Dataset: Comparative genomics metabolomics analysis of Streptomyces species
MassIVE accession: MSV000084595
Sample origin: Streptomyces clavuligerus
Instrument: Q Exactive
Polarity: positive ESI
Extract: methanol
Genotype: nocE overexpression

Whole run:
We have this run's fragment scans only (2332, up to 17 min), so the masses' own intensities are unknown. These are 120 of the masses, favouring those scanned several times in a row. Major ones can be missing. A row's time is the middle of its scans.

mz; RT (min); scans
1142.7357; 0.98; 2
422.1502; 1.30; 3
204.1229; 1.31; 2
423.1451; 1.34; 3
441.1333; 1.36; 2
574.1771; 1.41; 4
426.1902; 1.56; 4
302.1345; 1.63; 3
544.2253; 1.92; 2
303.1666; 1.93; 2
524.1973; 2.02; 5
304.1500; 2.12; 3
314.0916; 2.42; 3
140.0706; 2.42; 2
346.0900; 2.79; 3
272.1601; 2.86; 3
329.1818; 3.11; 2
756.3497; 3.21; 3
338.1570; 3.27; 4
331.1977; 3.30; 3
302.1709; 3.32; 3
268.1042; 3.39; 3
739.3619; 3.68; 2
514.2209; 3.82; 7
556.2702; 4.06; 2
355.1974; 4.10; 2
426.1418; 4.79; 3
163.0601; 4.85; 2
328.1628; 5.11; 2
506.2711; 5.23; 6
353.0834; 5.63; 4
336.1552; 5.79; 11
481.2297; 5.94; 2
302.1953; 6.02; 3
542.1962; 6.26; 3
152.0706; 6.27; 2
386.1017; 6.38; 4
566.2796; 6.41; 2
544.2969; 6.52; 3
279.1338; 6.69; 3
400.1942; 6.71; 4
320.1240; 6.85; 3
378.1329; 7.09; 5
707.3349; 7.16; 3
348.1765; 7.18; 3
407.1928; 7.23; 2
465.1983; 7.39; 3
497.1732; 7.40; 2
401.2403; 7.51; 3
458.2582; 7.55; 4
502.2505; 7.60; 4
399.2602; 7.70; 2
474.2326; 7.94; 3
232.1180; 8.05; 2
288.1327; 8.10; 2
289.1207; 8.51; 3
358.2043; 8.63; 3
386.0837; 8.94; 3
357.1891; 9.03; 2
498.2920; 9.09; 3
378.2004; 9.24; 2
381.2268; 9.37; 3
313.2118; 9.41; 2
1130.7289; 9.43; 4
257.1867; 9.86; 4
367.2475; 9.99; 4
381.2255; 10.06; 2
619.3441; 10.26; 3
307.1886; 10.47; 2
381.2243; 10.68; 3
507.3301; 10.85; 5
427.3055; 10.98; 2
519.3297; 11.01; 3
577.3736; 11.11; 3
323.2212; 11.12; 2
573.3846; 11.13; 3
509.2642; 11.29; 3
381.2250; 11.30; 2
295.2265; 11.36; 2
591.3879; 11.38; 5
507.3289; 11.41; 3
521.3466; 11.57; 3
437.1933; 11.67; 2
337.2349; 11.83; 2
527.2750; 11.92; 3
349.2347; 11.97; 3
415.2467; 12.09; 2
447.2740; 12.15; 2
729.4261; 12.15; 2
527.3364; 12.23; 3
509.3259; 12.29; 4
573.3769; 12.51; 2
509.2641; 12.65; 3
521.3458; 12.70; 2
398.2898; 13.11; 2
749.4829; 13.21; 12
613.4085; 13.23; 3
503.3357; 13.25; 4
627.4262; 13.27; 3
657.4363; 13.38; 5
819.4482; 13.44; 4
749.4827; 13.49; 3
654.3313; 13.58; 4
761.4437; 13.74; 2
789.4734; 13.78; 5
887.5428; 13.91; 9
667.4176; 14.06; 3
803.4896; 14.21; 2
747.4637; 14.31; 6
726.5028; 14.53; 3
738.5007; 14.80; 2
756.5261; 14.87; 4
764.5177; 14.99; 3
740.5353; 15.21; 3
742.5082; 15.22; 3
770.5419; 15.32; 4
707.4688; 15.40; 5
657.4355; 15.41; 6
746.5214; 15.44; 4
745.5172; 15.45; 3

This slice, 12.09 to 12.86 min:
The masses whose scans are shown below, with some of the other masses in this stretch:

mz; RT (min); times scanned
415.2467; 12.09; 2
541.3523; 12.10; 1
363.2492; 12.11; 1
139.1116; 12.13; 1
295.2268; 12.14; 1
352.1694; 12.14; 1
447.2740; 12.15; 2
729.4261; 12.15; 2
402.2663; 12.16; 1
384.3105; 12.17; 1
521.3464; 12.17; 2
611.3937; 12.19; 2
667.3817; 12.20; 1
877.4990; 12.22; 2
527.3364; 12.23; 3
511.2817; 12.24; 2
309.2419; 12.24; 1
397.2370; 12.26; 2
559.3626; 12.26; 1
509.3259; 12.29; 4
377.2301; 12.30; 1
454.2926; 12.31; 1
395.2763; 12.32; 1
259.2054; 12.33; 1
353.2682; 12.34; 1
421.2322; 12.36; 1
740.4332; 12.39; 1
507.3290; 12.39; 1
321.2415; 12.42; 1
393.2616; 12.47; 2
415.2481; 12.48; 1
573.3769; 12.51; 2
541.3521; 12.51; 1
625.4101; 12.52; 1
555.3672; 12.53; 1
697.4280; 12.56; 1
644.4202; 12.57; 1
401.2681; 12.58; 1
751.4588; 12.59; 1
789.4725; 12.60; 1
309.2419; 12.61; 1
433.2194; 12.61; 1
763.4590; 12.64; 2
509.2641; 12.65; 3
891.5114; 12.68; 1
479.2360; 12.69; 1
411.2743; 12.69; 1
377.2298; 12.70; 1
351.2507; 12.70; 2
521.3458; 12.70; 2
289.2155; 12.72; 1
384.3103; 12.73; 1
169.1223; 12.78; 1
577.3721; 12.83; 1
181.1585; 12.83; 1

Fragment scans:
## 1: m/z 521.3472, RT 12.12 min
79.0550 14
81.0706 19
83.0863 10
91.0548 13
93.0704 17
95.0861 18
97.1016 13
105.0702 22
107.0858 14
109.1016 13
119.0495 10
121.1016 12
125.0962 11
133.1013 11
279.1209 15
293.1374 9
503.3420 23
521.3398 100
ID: Small ions: 133.1013 C10H13+, 125.0962 C8H13O+, 121.1016 C9H13+, 109.1016 C8H13+, 107.0858 C8H11+, 105.0702 C8H9+, 97.1016 C7H13+, 95.0861 C7H11+, 93.0704 C7H9+, 91.0548 C7H7+. Often a marker: 91.0548 (benzyl or tropylium); isomers are possible. No formula scored well. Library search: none.

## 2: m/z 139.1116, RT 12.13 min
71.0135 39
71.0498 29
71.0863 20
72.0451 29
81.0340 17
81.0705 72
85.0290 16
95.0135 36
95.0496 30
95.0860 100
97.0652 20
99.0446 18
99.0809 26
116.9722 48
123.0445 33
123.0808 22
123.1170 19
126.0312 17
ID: The ion is C9H15O+.
Fragment ions:
- m/z 71.0498 C4H7O+
- m/z 71.0863 C5H11+
- m/z 81.0340 C5H5O+
- m/z 81.0705 C6H9+
- m/z 95.0496 C6H7O+
- m/z 95.0860 C7H11+
- m/z 97.0652 C6H9O+
- m/z 99.0809 C6H11O+
- m/z 123.0808 C8H11O+

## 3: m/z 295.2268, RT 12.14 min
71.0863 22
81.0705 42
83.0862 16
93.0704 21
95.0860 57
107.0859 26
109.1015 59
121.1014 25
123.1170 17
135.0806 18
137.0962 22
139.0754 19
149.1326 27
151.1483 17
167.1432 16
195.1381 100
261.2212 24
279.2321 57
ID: The ion is C18H31O3+.
Fragment ions:
- m/z 71.0863 C5H11+
- m/z 81.0705 C6H9+
- m/z 83.0862 C6H11+
- m/z 93.0704 C7H9+
- m/z 95.0860 C7H11+
- m/z 107.0859 C8H11+
- m/z 109.1015 C8H13+
- m/z 121.1014 C9H13+
- m/z 123.1170 C9H15+
- m/z 135.0806 C9H11O+
- m/z 137.0962 C9H13O+
- m/z 139.0754 C8H11O2+
- m/z 149.1326 C11H17+
- m/z 151.1483 C11H19+
- m/z 167.1432 C11H19O+
- m/z 195.1381 C12H19O2+

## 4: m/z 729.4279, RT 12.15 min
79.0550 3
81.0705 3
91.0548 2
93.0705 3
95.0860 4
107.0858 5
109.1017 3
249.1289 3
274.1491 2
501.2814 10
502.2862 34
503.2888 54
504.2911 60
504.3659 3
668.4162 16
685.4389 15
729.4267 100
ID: Tentative composition C38H62N2NaO10+.
Fragment ions:
- m/z 79.0550 C6H7+
- m/z 81.0705 C6H9+
- m/z 91.0548 C7H7+
- m/z 93.0705 C7H9+
- m/z 95.0860 C7H11+
- m/z 107.0858 C8H11+
- m/z 109.1017 C8H13+
- m/z 503.2888 C28H41NO7+•
- m/z 504.3659 C28H51NNaO5+
- m/z 668.4162 C37H59NNaO8+
- m/z 685.4389 C37H62N2NaO8+
- m/z 729.4267 precursor

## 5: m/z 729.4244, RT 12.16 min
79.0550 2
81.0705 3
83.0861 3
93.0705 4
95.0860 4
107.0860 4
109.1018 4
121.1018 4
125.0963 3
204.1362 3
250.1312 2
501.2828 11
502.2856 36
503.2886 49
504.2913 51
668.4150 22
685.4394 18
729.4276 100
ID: Small ions: 125.0963 C8H13O+, 121.1018 C9H13+, 107.0860 C8H11+, 95.0860 C7H11+, 93.0705 C7H9+, 83.0861 C6H11+. No formula scored well. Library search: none.

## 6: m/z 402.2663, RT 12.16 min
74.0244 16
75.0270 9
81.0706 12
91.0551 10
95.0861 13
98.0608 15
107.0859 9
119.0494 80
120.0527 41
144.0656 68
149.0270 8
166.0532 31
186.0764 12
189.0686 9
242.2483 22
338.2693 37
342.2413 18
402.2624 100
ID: Small ions: 144.0656 C6H10NO3+, 107.0859 C8H11+, 95.0861 C7H11+. No formula scored well. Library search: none.

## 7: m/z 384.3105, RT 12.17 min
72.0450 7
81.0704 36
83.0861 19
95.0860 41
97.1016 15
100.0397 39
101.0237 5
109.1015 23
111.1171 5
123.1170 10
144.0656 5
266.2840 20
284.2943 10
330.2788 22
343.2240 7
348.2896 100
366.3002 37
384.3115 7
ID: The ion is C22H42NO4+. Class: Fatty Acyls.
Fragment ions:
- m/z 72.0450 C3H6NO+
- m/z 81.0704 C6H9+
- m/z 83.0861 C6H11+
- m/z 95.0860 C7H11+
- m/z 97.1016 C7H13+
- m/z 100.0397 C4H6NO2+
- m/z 101.0237 C4H5O3+
- m/z 109.1015 C8H13+
- m/z 111.1171 C8H15+
- m/z 123.1170 C9H15+
- m/z 144.0656 C6H10NO3+
- m/z 266.2840 C18H36N+
- m/z 284.2943 C18H38NO+
- m/z 330.2788 C22H36NO+
- m/z 348.2896 C22H38NO2+
- m/z 366.3002 C22H40NO3+
- m/z 384.3115 precursor

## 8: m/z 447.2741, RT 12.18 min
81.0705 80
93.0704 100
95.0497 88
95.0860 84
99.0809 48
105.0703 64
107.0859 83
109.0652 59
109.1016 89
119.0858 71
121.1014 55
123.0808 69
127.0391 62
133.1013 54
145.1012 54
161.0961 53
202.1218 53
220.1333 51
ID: Tentative composition C26H39O6+.
Fragment ions:
- m/z 81.0705 C6H9+
- m/z 93.0704 C7H9+
- m/z 95.0497 C6H7O+
- m/z 95.0860 C7H11+
- m/z 99.0809 C6H11O+
- m/z 105.0703 C8H9+
- m/z 107.0859 C8H11+
- m/z 109.0652 C7H9O+
- m/z 109.1016 C8H13+
- m/z 119.0858 C9H11+
- m/z 121.1014 C9H13+
- m/z 123.0808 C8H11O+
- m/z 127.0391 C6H7O3+
- m/z 133.1013 C10H13+
- m/z 145.1012 C11H13+
- m/z 161.0961 C11H13O+

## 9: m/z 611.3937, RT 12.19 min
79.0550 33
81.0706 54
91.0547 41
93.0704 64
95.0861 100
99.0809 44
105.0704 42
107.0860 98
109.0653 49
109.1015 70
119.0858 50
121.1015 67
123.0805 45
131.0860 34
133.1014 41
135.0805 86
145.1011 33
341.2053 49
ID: Candidate ion formulas, none certain: C37H55O7+ 0.79. Top candidate: [M+H]+ of C37H54O7. Assuming C37H55O7+: fragment formulas: 145.1011 C11H13+, 135.0805 C9H11O+, 133.1014 C10H13+, 131.0860 C10H11+, 123.0805 C8H11O+, 121.1015 C9H13+, 119.0858 C9H11+, 109.1015 C8H13+, 109.0653 C7H9O+, 107.0860 C8H11+, 105.0704 C8H9+, 99.0809 C6H11O+, 95.0861 C7H11+, 93.0704 C7H9+, 91.0547 C7H7+, 81.0706 C6H9+, 79.0550 C6H7+. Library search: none.

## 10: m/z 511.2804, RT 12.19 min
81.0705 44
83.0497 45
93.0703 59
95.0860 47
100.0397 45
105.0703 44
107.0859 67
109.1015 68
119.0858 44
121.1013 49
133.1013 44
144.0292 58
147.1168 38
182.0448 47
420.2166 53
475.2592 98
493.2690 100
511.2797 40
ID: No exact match. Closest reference: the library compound, CC(=O)C1C(C)CC2C1C=CC1C3CC=CC(=O)NCCC(O)c4[nH]c(O)c(c4O)C(=O)C=CC3CC12 ([M+H]+ 509.2646), shifted by +2.0157 (+H2). So [M+H]+ of C29H38N2O6. Suggests two more hydrogens (a reduced form). Treat the relationship as a lead only.
Fragment ions:
- m/z 81.0705 C6H9+
- m/z 93.0703 C7H9+
- m/z 95.0860 C7H11+
- m/z 100.0397 C4H6NO2+
- m/z 105.0703 C8H9+
- m/z 107.0859 C8H11+
- m/z 109.1015 C8H13+
- m/z 119.0858 C9H11+
- m/z 121.1013 C9H13+
- m/z 133.1013 C10H13+
- m/z 144.0292 C5H6NO4+
- m/z 147.1168 C11H15+
- m/z 182.0448 C8H8NO4+
- m/z 420.2166 C26H30NO4+
- m/z 475.2592 C29H35N2O4+
- m/z 493.2690 C29H37N2O5+
- m/z 511.2797 precursor

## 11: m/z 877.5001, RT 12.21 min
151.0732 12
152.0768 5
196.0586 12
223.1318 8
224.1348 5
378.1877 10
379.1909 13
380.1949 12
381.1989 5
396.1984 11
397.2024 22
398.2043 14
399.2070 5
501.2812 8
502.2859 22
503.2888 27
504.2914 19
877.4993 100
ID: No formula scored well. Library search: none.

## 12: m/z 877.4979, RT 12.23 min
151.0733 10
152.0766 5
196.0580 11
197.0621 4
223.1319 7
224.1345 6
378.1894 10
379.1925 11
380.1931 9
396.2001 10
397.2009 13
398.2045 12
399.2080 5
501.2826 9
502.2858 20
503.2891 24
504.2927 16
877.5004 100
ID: No formula scored well. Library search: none.

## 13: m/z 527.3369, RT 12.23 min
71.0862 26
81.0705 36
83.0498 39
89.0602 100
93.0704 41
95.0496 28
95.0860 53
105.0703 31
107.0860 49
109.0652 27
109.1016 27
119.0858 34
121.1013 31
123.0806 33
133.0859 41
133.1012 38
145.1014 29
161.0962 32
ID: Tentative composition C32H47O6+. A better scan would help confirm this.
Fragment ions:
- m/z 71.0862 C5H11+
- m/z 81.0705 C6H9+
- m/z 83.0498 C5H7O+
- m/z 93.0704 C7H9+
- m/z 95.0496 C6H7O+
- m/z 95.0860 C7H11+
- m/z 105.0703 C8H9+
- m/z 107.0860 C8H11+
- m/z 109.0652 C7H9O+
- m/z 109.1016 C8H13+
- m/z 119.0858 C9H11+
- m/z 121.1013 C9H13+
- m/z 123.0806 C8H11O+
- m/z 133.1012 C10H13+
- m/z 145.1014 C11H13+
- m/z 161.0962 C11H13O+

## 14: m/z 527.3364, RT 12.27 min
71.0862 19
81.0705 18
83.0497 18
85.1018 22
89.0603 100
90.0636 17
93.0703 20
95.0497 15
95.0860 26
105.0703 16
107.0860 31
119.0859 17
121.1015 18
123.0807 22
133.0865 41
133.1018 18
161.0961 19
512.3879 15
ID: Tentative composition C32H47O6+.
Fragment ions:
- m/z 71.0862 C5H11+
- m/z 81.0705 C6H9+
- m/z 83.0497 C5H7O+
- m/z 85.1018 C6H13+
- m/z 93.0703 C7H9+
- m/z 95.0497 C6H7O+
- m/z 95.0860 C7H11+
- m/z 105.0703 C8H9+
- m/z 107.0860 C8H11+
- m/z 119.0859 C9H11+
- m/z 121.1015 C9H13+
- m/z 123.0807 C8H11O+
- m/z 133.1018 C10H13+
- m/z 161.0961 C11H13O+

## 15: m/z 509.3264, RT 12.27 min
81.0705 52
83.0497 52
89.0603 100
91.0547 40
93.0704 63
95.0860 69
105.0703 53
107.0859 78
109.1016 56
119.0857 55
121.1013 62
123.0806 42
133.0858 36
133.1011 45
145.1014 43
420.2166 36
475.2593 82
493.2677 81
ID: Tentative composition C32H45O5+. A better scan would help confirm this.
Fragment ions:
- m/z 81.0705 C6H9+
- m/z 83.0497 C5H7O+
- m/z 91.0547 C7H7+
- m/z 93.0704 C7H9+
- m/z 95.0860 C7H11+
- m/z 105.0703 C8H9+
- m/z 107.0859 C8H11+
- m/z 109.1016 C8H13+
- m/z 119.0857 C9H11+
- m/z 121.1013 C9H13+
- m/z 123.0806 C8H11O+
- m/z 133.1011 C10H13+
- m/z 145.1014 C11H13+

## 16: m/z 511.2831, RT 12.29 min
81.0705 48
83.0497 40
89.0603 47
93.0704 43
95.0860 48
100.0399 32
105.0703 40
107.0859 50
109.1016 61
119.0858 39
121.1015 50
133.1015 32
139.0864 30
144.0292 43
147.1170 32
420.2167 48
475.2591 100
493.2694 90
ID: Small ions: 147.1170 C11H15+, 144.0292 C5H6NO4+, 139.0864 C7H11N2O+, 133.1015 C10H13+, 121.1015 C9H13+, 119.0858 C9H11+, 109.1016 C8H13+, 107.0859 C8H11+, 105.0703 C8H9+, 100.0399 C4H6NO2+, 95.0860 C7H11+, 93.0704 C7H9+, 89.0603 C4H9O2+, 83.0497 C5H7O+, 81.0705 C6H9+. Often a marker: 89.0603 (polyethylene glycol unit); isomers are possible. No formula scored well. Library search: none.

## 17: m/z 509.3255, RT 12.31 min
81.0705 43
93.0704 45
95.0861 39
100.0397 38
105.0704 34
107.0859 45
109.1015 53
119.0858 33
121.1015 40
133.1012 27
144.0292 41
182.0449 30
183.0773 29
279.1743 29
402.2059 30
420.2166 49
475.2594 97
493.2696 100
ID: Small ions: 144.0292 C5H6NO4+, 133.1012 C10H13+, 121.1015 C9H13+, 119.0858 C9H11+, 109.1015 C8H13+, 107.0859 C8H11+, 105.0704 C8H9+, 100.0397 C4H6NO2+, 95.0861 C7H11+, 93.0704 C7H9+, 81.0705 C6H9+. No formula scored well. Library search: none.

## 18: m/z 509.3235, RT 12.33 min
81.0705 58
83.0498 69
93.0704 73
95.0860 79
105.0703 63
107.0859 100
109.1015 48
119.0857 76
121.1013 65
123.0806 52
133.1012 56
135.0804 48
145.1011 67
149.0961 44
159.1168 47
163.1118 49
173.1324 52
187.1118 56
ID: Tentative composition C32H45O5+.
Fragment ions:
- m/z 81.0705 C6H9+
- m/z 83.0498 C5H7O+
- m/z 93.0704 C7H9+
- m/z 95.0860 C7H11+
- m/z 105.0703 C8H9+
- m/z 107.0859 C8H11+
- m/z 109.1015 C8H13+
- m/z 119.0857 C9H11+
- m/z 121.1013 C9H13+
- m/z 123.0806 C8H11O+
- m/z 133.1012 C10H13+
- m/z 135.0804 C9H11O+
- m/z 145.1011 C11H13+
- m/z 149.0961 C10H13O+
- m/z 159.1168 C12H15+
- m/z 163.1118 C11H15O+
- m/z 173.1324 C13H17+
- m/z 187.1118 C13H15O+

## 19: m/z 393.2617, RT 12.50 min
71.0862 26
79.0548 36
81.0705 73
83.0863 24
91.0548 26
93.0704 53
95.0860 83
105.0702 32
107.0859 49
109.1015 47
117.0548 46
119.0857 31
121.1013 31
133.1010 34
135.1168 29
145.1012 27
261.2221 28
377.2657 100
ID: Small ions: 145.1012 C11H13+, 135.1168 C10H15+, 133.1010 C10H13+, 121.1013 C9H13+, 119.0857 C9H11+, 117.0548 C5H9O3+, 109.1015 C8H13+, 107.0859 C8H11+, 105.0702 C8H9+, 95.0860 C7H11+, 93.0704 C7H9+, 91.0548 C7H7+, 79.0548 C6H7+. Often a marker: 91.0548 (benzyl or tropylium); isomers are possible. No formula scored well. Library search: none.

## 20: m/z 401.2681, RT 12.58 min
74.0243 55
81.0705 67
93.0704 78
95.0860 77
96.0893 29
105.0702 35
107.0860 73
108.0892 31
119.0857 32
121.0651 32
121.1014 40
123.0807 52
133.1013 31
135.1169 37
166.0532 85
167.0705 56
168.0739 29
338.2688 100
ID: Small ions: 167.0705 C9H11O3+, 135.1169 C10H15+, 133.1013 C10H13+, 123.0807 C8H11O+, 121.1014 C9H13+, 121.0651 C8H9O+, 119.0857 C9H11+, 107.0860 C8H11+, 105.0702 C8H9+, 95.0860 C7H11+, 93.0704 C7H9+. No formula scored well. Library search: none.

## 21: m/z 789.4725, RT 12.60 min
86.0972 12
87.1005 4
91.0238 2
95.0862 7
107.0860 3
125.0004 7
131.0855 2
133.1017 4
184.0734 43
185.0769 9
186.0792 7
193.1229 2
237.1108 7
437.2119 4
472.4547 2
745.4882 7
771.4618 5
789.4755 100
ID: Precursor loses H2O to 771.4618. Small ions: 133.1017 C10H13+, 107.0860 C8H11+. No formula scored well. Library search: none.

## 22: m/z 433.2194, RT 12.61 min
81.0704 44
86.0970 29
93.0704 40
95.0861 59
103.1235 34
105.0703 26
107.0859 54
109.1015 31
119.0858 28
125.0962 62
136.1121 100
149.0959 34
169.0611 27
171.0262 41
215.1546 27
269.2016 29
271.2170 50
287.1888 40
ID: Small ions: 169.0611 C7H9N2O3+, 149.0959 C10H13O+, 136.1121 C9H14N+, 125.0962 C8H13O+, 119.0858 C9H11+, 109.1015 C8H13+, 107.0859 C8H11+, 105.0703 C8H9+, 103.1235 C5H15N2+, 95.0861 C7H11+, 93.0704 C7H9+, 86.0970 C5H12N+, 81.0704 C6H9+. Often a marker: 86.0970 (leucine or isoleucine immonium); isomers are possible. Candidate ion formulas, none certain: C20H29N6O5+ 0.19. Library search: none.

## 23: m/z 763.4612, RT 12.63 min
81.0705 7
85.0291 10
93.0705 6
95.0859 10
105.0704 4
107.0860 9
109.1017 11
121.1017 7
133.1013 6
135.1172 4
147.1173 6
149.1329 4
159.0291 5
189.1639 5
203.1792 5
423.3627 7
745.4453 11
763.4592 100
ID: Tentative composition C42H67O12+. Another ion of the same compound would help confirm this.
Fragment ions:
- m/z 81.0705 C6H9+
- m/z 85.0291 C4H5O2+
- m/z 93.0705 C7H9+
- m/z 95.0859 C7H11+
- m/z 105.0704 C8H9+
- m/z 107.0860 C8H11+
- m/z 109.1017 C8H13+
- m/z 121.1017 C9H13+
- m/z 133.1013 C10H13+
- m/z 135.1172 C10H15+
- m/z 147.1173 C11H15+
- m/z 149.1329 C11H17+
- m/z 159.0291 C6H7O5+
- m/z 189.1639 C14H21+
- m/z 203.1792 C15H23+
- m/z 423.3627 C30H47O+
- m/z 763.4592 precursor

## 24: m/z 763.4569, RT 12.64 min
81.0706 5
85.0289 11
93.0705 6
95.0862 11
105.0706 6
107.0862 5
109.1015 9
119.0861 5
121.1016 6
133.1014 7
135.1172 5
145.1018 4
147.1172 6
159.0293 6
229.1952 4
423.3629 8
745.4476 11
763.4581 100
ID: Precursor loses H2O to 745.4476. Small ions: 159.0293 C6H7O5+, 147.1172 C11H15+, 145.1018 C11H13+, 135.1172 C10H15+, 133.1014 C10H13+, 121.1016 C9H13+, 119.0861 C9H11+, 109.1015 C8H13+, 85.0289 C4H5O2+. No formula scored well. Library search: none.

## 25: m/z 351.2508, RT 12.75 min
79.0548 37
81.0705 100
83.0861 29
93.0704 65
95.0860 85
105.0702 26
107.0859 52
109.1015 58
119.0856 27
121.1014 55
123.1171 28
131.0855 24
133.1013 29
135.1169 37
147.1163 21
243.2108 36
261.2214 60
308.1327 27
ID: Small ions: 135.1169 C10H15+, 133.1013 C10H13+, 131.0855 C10H11+, 123.1171 C9H15+, 121.1014 C9H13+, 119.0856 C9H11+, 109.1015 C8H13+, 107.0859 C8H11+, 105.0702 C8H9+, 95.0860 C7H11+, 93.0704 C7H9+, 83.0861 C6H11+, 81.0705 C6H9+, 79.0548 C6H7+. No formula scored well. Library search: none.

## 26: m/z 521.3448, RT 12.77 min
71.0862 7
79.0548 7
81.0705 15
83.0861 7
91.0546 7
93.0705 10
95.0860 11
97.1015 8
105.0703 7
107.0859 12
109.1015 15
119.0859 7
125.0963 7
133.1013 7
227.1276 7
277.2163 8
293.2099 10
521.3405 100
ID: Small ions: 133.1013 C10H13+, 125.0963 C8H13O+, 119.0859 C9H11+, 109.1015 C8H13+, 107.0859 C8H11+, 105.0703 C8H9+, 97.1015 C7H13+, 95.0860 C7H11+, 93.0705 C7H9+, 91.0546 C7H7+, 83.0861 C6H11+, 79.0548 C6H7+. Often a marker: 91.0546 (benzyl or tropylium); isomers are possible. No formula scored well. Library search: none.

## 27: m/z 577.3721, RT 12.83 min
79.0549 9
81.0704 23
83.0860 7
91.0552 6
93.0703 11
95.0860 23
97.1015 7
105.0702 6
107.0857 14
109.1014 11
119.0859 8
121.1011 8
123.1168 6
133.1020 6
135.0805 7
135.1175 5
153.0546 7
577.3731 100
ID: Small ions: 153.0546 C8H9O3+, 135.1175 C10H15+, 135.0805 C9H11O+, 123.1168 C9H15+, 121.1011 C9H13+, 119.0859 C9H11+, 109.1014 C8H13+, 107.0857 C8H11+, 105.0702 C8H9+, 97.1015 C7H13+, 95.0860 C7H11+, 93.0703 C7H9+, 83.0860 C6H11+, 81.0704 C6H9+. No formula scored well. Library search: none.

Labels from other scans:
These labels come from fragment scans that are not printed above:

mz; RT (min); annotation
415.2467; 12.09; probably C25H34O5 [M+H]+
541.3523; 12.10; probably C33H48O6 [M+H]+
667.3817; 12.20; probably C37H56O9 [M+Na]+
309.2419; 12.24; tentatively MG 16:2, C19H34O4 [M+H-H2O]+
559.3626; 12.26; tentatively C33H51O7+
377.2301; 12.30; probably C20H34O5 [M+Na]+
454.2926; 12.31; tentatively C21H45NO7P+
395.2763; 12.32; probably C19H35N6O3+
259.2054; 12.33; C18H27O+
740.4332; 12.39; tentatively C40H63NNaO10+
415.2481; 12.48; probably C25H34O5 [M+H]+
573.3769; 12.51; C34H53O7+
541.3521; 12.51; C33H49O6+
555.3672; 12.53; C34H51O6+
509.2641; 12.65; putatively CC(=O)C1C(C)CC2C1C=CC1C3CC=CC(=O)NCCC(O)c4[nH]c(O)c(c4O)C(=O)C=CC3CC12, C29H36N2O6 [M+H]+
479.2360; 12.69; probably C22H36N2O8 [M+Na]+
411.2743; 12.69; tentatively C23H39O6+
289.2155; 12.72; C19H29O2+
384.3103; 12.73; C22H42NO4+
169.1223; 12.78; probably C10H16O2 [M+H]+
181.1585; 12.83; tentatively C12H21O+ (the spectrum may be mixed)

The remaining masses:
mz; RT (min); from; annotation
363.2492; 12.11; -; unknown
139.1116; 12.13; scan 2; C9H15O+
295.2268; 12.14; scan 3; C18H31O3+
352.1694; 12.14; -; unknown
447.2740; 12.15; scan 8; tentatively C26H39O6+
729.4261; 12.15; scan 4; tentatively C38H62N2NaO10+
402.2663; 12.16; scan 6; unknown
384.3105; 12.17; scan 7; C22H42NO4+
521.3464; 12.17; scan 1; unknown
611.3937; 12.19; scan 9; unknown
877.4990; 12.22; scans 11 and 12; unknown
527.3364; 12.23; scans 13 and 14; tentatively C32H47O6+
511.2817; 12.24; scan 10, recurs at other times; probably C29H38N2O6 [M+H]+ (perhaps background, or a peak's tail)
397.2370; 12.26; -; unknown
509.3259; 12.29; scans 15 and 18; tentatively C32H45O5+
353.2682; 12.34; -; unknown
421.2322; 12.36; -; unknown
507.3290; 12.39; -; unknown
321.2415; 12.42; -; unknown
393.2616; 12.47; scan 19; unknown
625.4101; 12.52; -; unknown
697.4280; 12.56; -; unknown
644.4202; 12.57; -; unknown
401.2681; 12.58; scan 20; unknown
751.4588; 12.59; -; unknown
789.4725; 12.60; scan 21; unknown
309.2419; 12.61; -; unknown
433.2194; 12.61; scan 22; unknown
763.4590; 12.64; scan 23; tentatively C42H67O12+
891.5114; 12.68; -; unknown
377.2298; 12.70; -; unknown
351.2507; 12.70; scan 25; unknown
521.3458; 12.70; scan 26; unknown
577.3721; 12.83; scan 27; unknown